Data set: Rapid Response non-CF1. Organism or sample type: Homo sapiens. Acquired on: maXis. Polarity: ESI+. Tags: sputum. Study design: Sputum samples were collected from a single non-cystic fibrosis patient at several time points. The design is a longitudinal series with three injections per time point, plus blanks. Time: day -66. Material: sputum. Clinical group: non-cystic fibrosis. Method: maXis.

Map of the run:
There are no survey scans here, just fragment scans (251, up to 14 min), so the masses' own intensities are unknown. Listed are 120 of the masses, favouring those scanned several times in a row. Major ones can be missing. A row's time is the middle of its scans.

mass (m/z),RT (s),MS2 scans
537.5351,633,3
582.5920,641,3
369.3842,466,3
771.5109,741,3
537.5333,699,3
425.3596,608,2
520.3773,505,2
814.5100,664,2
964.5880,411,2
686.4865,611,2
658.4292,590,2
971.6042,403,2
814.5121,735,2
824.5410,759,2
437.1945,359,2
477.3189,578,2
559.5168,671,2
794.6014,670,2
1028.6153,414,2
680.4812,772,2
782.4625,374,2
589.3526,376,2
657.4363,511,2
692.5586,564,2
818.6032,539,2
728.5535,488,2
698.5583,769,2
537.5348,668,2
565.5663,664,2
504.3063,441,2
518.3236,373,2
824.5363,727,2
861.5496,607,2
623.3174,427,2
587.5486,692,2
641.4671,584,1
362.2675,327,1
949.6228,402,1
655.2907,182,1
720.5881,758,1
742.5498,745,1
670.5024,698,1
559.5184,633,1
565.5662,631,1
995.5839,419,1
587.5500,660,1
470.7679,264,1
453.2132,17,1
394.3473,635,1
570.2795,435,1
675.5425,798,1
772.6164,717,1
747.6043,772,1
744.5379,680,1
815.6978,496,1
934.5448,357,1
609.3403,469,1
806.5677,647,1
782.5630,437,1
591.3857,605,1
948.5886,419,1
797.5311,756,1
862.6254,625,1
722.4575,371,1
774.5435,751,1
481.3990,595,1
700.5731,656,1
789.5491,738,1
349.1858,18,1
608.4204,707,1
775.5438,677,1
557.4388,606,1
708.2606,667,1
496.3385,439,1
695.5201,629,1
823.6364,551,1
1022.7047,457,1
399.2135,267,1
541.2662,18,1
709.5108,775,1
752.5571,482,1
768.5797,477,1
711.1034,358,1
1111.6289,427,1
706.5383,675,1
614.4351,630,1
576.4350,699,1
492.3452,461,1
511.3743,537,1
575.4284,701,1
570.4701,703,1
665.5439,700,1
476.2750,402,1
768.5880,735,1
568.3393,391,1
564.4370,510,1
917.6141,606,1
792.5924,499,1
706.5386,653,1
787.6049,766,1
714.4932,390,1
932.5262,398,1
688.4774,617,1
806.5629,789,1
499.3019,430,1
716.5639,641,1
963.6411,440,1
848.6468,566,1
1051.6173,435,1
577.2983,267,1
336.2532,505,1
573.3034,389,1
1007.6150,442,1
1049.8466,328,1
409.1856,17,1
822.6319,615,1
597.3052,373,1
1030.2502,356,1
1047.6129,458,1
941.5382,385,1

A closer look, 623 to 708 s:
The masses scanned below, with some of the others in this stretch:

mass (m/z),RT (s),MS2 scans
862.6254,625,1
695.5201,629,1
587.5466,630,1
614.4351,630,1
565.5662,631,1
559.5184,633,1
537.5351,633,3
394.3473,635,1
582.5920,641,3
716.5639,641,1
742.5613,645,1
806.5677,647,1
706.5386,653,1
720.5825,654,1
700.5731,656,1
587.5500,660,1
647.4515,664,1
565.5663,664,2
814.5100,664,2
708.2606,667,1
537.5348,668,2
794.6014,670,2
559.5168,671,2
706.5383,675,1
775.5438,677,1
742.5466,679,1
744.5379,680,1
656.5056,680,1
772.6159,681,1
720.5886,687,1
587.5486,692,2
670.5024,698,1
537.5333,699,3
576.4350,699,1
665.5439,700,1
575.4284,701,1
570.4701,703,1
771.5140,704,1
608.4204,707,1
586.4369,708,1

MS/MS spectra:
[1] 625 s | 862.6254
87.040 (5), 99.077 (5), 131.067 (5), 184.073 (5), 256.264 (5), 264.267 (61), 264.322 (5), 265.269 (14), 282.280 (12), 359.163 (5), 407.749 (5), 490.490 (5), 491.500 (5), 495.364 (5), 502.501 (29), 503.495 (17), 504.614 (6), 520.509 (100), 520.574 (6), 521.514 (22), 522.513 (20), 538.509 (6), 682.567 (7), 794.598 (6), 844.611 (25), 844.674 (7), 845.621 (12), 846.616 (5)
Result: A weak lead: Hex2Cer 34:1;O2, C46H87NO13, [M+H]+.
Peak formulas, by exact mass: 256.264: C16H34NO+ | 264.267: C18H34N+ | 282.280: C18H36NO+ | 359.163: C24H23O3+ | 520.509: C34H66NO2+ | 794.598: C42H84NO12+ loss of C4H4O | 844.611: C46H86NO12+ loss of H2O | 845.621: C46H87NO12+•

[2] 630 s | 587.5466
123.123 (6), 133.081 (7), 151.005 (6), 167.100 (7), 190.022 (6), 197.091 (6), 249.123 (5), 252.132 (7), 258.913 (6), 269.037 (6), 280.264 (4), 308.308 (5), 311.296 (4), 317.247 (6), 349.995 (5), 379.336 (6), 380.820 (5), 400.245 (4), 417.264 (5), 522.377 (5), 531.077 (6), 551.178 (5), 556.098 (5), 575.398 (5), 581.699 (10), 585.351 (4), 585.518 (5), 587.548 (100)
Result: Ion formula C36H72N2NaO2+; adduct and structure open. This ion alone may not settle the call.

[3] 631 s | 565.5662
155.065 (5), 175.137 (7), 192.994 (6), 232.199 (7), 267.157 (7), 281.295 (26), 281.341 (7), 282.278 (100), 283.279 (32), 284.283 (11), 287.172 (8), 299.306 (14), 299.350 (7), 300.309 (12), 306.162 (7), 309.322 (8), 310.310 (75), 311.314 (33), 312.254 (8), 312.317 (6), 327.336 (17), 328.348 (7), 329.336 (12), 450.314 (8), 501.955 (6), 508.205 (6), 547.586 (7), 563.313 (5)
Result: [M+H]+ of C36H72N2O2; a weak lead is N-[2-(hexadecanoylamino)ethyl]octadecanamide, CCCCCCCCCCCCCCCCCC(=O)NCCNC(=O)CCCCCCCCCCCCCCC or something close to it. This scan alone may not settle the call.
Peak formulas, by exact mass: 281.295: C18H37N2+ | 282.278: C18H36NO+ | 299.306: C18H39N2O+ | 310.310: C20H40NO+ | 327.336: C20H43N2O+

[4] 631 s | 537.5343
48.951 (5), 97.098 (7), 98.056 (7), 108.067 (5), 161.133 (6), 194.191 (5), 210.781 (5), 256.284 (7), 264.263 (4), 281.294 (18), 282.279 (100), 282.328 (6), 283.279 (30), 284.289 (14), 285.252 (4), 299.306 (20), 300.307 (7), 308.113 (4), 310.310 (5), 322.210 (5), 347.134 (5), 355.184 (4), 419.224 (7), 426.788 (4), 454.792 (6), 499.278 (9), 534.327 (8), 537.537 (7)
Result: [M+H]+ of C34H68N2O2; a weak lead is N-[2-(hexadecanoylamino)ethyl]hexadecanamide, CCCCCCCCCCCCCCCC(=O)NCCNC(=O)CCCCCCCCCCCCCCC or something close to it. Class: Fatty Acyls.
Peak formulas, by exact mass: 281.294: C18H37N2+ | 282.279: C18H36NO+ | 299.306: C18H39N2O+ | 310.310: C20H40NO+ | 537.537: C34H69N2O2+ precursor

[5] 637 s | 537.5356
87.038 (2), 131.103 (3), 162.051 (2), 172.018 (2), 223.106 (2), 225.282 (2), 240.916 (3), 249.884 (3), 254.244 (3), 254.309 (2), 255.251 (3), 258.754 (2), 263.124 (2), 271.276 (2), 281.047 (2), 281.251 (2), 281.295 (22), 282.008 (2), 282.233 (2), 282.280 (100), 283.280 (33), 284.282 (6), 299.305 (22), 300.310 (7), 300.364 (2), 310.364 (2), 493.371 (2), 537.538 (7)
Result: [M+H]+ of C34H68N2O2; a weak lead is N-[2-(hexadecanoylamino)ethyl]hexadecanamide, CCCCCCCCCCCCCCCC(=O)NCCNC(=O)CCCCCCCCCCCCCCC or something close to it. Class: Fatty Acyls.
Peak formulas, by exact mass: 281.295: C18H37N2+ | 282.280: C18H36NO+ | 299.305: C18H39N2O+ | 537.538: C34H69N2O2+ precursor

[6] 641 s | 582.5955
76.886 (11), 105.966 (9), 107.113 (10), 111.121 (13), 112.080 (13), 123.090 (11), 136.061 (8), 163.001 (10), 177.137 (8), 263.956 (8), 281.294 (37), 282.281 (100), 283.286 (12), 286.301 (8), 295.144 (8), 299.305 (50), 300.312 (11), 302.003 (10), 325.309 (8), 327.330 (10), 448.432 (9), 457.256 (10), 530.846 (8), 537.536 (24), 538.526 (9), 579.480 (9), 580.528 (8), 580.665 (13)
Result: Ion formula probably C36H76N3O2+. This ion alone may not settle the call.

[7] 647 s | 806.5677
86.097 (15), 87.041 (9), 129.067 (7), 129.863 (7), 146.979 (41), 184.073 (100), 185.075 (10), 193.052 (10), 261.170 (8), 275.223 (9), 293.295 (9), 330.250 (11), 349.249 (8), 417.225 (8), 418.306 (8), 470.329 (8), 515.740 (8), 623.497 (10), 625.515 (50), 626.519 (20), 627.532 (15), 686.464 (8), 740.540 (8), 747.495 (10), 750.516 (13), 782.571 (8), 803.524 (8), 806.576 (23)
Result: Ion C46H81NO8P+, likely [M+H]+ of C46H80NO8P; structure open. Class: Glycerophospholipids.
Peak formulas, by exact mass: 86.097: C5H12N+ | 261.170: C13H25O5+ | 349.249: C18H38O4P+ | 418.306: C22H45NO4P+ | 627.532: C41H71O4+ | 740.540: C45H75NO5P+ | 747.495: C43H72O8P+ loss of C3H9N | 750.516: C43H75O8P+• | 806.576: C46H81NO8P+ precursor

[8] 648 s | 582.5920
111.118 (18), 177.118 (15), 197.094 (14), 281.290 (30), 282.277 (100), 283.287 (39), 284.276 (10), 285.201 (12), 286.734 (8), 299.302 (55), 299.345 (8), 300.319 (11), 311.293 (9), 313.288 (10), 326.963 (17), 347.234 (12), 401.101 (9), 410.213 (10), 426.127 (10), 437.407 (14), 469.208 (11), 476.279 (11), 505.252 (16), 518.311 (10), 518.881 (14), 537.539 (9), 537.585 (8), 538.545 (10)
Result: Ion formula probably C36H76N3O2+. This ion alone may not settle the call. Some main peaks are unassigned, so the spectrum may be mixed.

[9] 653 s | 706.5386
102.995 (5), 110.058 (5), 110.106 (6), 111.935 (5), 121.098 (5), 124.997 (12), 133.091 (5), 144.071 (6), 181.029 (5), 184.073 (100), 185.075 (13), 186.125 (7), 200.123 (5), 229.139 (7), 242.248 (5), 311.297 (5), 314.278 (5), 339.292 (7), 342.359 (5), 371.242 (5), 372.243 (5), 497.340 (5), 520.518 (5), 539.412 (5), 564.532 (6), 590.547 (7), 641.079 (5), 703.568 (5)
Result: Likely the lipid PC 30:0 (C38H76NO8P, [M+H]+).
Peak formulas, by exact mass: 242.248: C15H32NO+ | 564.532: C36H70NO3+

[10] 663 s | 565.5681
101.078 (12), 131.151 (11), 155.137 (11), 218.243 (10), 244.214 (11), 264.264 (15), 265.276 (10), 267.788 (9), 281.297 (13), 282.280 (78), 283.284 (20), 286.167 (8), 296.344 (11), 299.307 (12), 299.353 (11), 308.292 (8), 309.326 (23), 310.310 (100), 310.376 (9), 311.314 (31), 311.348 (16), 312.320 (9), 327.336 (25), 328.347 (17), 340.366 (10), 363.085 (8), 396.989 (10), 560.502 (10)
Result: Ion formula probably C36H73N2O2+.
Possible structures for C36H72N2O2 [M+H]+ (probability): N-[2-(hexadecanoylamino)ethyl]octadecanamide, CCCCCCCCCCCCCCCCCC(=O)NCCNC(=O)CCCCCCCCCCCCCCC, p=0.18 | N-[4-(hexadecanoylamino)butyl]hexadecanamide, CCCCCCCCCCCCCCCC(=O)NCCCCNC(=O)CCCCCCCCCCCCCCC, p=0.13 | none of these, p=0.69
Peak formulas, by exact mass: 282.280: C18H36NO+ | 299.307: C18H39N2O+ | 309.326: C20H41N2+ | 310.310: C20H40NO+ | 327.336: C20H43N2O+

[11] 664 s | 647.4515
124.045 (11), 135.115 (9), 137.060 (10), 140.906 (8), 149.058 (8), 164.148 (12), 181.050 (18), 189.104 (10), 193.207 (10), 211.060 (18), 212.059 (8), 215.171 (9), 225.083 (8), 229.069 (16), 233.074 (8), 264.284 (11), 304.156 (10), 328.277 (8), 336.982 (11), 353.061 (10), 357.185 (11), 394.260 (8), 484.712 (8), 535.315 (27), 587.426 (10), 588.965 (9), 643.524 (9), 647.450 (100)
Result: Ion formula probably C36H64NaO8+. This ion alone may not settle the call.

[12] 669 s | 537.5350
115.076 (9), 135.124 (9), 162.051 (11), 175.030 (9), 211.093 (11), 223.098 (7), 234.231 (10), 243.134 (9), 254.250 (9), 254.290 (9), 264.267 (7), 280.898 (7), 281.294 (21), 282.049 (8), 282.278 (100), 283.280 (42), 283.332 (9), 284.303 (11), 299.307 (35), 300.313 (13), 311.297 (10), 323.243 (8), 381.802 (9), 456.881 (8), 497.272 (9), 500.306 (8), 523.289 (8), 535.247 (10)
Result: Ion formula probably C34H69N2O2+.
Possible structures for C34H68N2O2 [M+H]+ (probability): N-[2-(hexadecanoylamino)ethyl]hexadecanamide, CCCCCCCCCCCCCCCC(=O)NCCNC(=O)CCCCCCCCCCCCCCC, p=0.29 | none of these, p=0.71
Peak formulas, by exact mass: 115.076: C6H11O2+ | 264.267: C18H34N+ | 281.294: C18H37N2+ | 282.278: C18H36NO+ | 299.307: C18H39N2O+

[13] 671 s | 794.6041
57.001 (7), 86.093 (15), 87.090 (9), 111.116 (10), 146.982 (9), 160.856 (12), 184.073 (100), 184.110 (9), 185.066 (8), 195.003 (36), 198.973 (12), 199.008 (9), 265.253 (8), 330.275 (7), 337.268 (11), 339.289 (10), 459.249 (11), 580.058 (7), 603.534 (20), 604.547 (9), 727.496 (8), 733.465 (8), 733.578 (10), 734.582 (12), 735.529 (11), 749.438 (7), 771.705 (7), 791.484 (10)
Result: Likely the lipid PC O-38:5 (C46H84NO7P, [M+H]+).
Peak formulas, by exact mass: 111.116: C8H15+ | 184.110: C6H19NO3P+ | 265.253: C18H33O+ | 339.289: C21H39O3+ | 459.249: C23H40O7P+ | 603.534: C39H71O4+ | 734.582: C44H81NO5P+ loss of C2H4O2 | 735.529: C43H76O7P+ loss of C3H9N

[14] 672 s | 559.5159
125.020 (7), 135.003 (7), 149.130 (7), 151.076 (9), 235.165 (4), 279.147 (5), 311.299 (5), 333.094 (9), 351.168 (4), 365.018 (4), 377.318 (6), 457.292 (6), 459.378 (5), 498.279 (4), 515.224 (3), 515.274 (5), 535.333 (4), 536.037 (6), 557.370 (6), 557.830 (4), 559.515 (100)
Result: Ion formula C34H68N2NaO2+; adduct and structure open. This ion alone may not settle the call.

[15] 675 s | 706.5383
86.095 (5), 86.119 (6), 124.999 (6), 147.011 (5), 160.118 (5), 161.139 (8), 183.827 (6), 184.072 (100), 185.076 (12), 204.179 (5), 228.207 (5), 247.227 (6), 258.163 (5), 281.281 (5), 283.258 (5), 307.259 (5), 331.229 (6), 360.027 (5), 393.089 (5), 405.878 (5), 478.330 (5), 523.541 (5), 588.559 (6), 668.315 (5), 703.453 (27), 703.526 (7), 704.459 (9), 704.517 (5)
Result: Ion formula C38H77NO8P+; adduct and structure open. Class: Glycerophospholipids.
Peak formulas, by exact mass: 247.227: C14H31O3+ | 478.330: C24H49NO6P+ | 523.541: C35H71O2+

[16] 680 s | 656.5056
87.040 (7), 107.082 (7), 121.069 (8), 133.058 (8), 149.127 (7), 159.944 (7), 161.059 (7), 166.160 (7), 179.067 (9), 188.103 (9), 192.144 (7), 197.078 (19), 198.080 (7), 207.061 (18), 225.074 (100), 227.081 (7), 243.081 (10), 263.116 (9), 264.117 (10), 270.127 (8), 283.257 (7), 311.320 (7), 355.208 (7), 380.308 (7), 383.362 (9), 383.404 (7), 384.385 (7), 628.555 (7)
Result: Ion C37H70NO8+, likely [M+NH4]+ of C37H66O8; structure open. This scan alone may not settle the call.
Peak formulas, by exact mass: 161.059: C10H9O2+ | 225.074: C11H13O5+ | 384.385: C24H50NO2+

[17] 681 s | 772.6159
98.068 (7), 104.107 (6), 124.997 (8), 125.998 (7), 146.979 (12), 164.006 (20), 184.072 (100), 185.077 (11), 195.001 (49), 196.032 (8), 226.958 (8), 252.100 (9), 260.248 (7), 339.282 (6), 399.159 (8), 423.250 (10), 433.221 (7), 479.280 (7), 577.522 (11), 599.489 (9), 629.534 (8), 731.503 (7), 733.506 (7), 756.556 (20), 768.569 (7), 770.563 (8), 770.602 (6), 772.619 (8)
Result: Ion C44H87NO7P+, likely [M+H]+ of C44H86NO7P; structure open.

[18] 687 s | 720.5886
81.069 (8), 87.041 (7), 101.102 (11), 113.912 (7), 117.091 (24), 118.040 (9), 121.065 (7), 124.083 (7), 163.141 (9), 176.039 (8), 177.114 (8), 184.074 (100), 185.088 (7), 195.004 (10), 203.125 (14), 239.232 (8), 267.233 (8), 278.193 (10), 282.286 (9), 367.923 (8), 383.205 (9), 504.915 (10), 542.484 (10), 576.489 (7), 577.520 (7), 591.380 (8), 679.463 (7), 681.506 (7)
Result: Likely the lipid PC O-32:0 (C40H82NO7P, [M+H]+).
Peak formulas, by exact mass: 81.069: C6H9+ | 117.091: C6H13O2+ | 121.065: C8H9O+ | 267.233: C17H31O2+ | 577.520: C37H69O4+

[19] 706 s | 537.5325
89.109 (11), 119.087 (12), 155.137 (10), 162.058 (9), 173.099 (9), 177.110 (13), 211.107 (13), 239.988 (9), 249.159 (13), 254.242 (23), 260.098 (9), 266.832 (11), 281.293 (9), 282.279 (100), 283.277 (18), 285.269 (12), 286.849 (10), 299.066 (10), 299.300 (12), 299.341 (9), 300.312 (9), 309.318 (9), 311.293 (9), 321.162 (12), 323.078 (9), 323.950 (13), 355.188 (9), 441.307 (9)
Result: Ion formula probably C34H69N2O2+.

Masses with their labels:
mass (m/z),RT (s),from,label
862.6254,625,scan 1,"tentatively Hex2Cer 34:1;O2, C46H87NO13 [M+H]+"
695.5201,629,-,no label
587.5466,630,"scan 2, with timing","probably [M+Na]+ of the molecule that gives 565.5662 (tentatively N-[2-(hexadecanoylamino)ethyl]octadecanamide or an isomer), usually a lab contaminant"
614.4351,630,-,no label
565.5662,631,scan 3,"tentatively N-[2-(hexadecanoylamino)ethyl]octadecanamide or an isomer, C36H72N2O2 [M+H]+, usually a lab contaminant"
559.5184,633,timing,"probably [M+Na]+ of the molecule that gives 537.5351 (tentatively N-[2-(hexadecanoylamino)ethyl]hexadecanamide or an isomer), usually a lab contaminant"
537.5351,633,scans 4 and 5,"tentatively N-[2-(hexadecanoylamino)ethyl]hexadecanamide or an isomer, C34H68N2O2 [M+H]+, usually a lab contaminant"
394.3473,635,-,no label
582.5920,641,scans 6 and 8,tentatively C36H76N3O2+
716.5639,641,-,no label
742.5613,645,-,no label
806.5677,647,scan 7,probably C46H80NO8P [M+H]+
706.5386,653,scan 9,"likely PC 30:0, C38H76NO8P [M+H]+"
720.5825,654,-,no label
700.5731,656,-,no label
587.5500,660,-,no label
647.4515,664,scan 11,tentatively C36H64NaO8+
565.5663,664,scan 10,tentatively C36H73N2O2+
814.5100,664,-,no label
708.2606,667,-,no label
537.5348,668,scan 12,tentatively C34H69N2O2+
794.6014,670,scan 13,"likely PC O-38:5, C46H84NO7P [M+H]+"
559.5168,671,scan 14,probably C34H68N2NaO2+
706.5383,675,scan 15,C38H77NO8P+
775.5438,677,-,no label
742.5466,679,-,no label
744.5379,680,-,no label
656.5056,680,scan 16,probably C37H66O8 [M+NH4]+
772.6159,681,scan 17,probably C44H86NO7P [M+H]+
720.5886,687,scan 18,"likely PC O-32:0, C40H82NO7P [M+H]+"
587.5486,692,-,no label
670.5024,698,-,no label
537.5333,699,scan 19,tentatively C34H69N2O2+
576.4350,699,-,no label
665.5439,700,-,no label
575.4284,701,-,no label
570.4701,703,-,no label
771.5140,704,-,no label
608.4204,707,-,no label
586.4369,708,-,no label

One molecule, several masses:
- At 631 s, 2 masses probably come from one molecule, tentatively N-[2-(hexadecanoylamino)ethyl]octadecanamide or an isomer (C36H72N2O2), usually a lab contaminant: 565.5662 [M+H]+ and 587.5466 [M+Na]+.
- At 633 s, 2 masses probably come from one molecule, tentatively N-[2-(hexadecanoylamino)ethyl]hexadecanamide or an isomer (C34H68N2O2), usually a lab contaminant: 537.5351 [M+H]+ and 559.5184 [M+Na]+.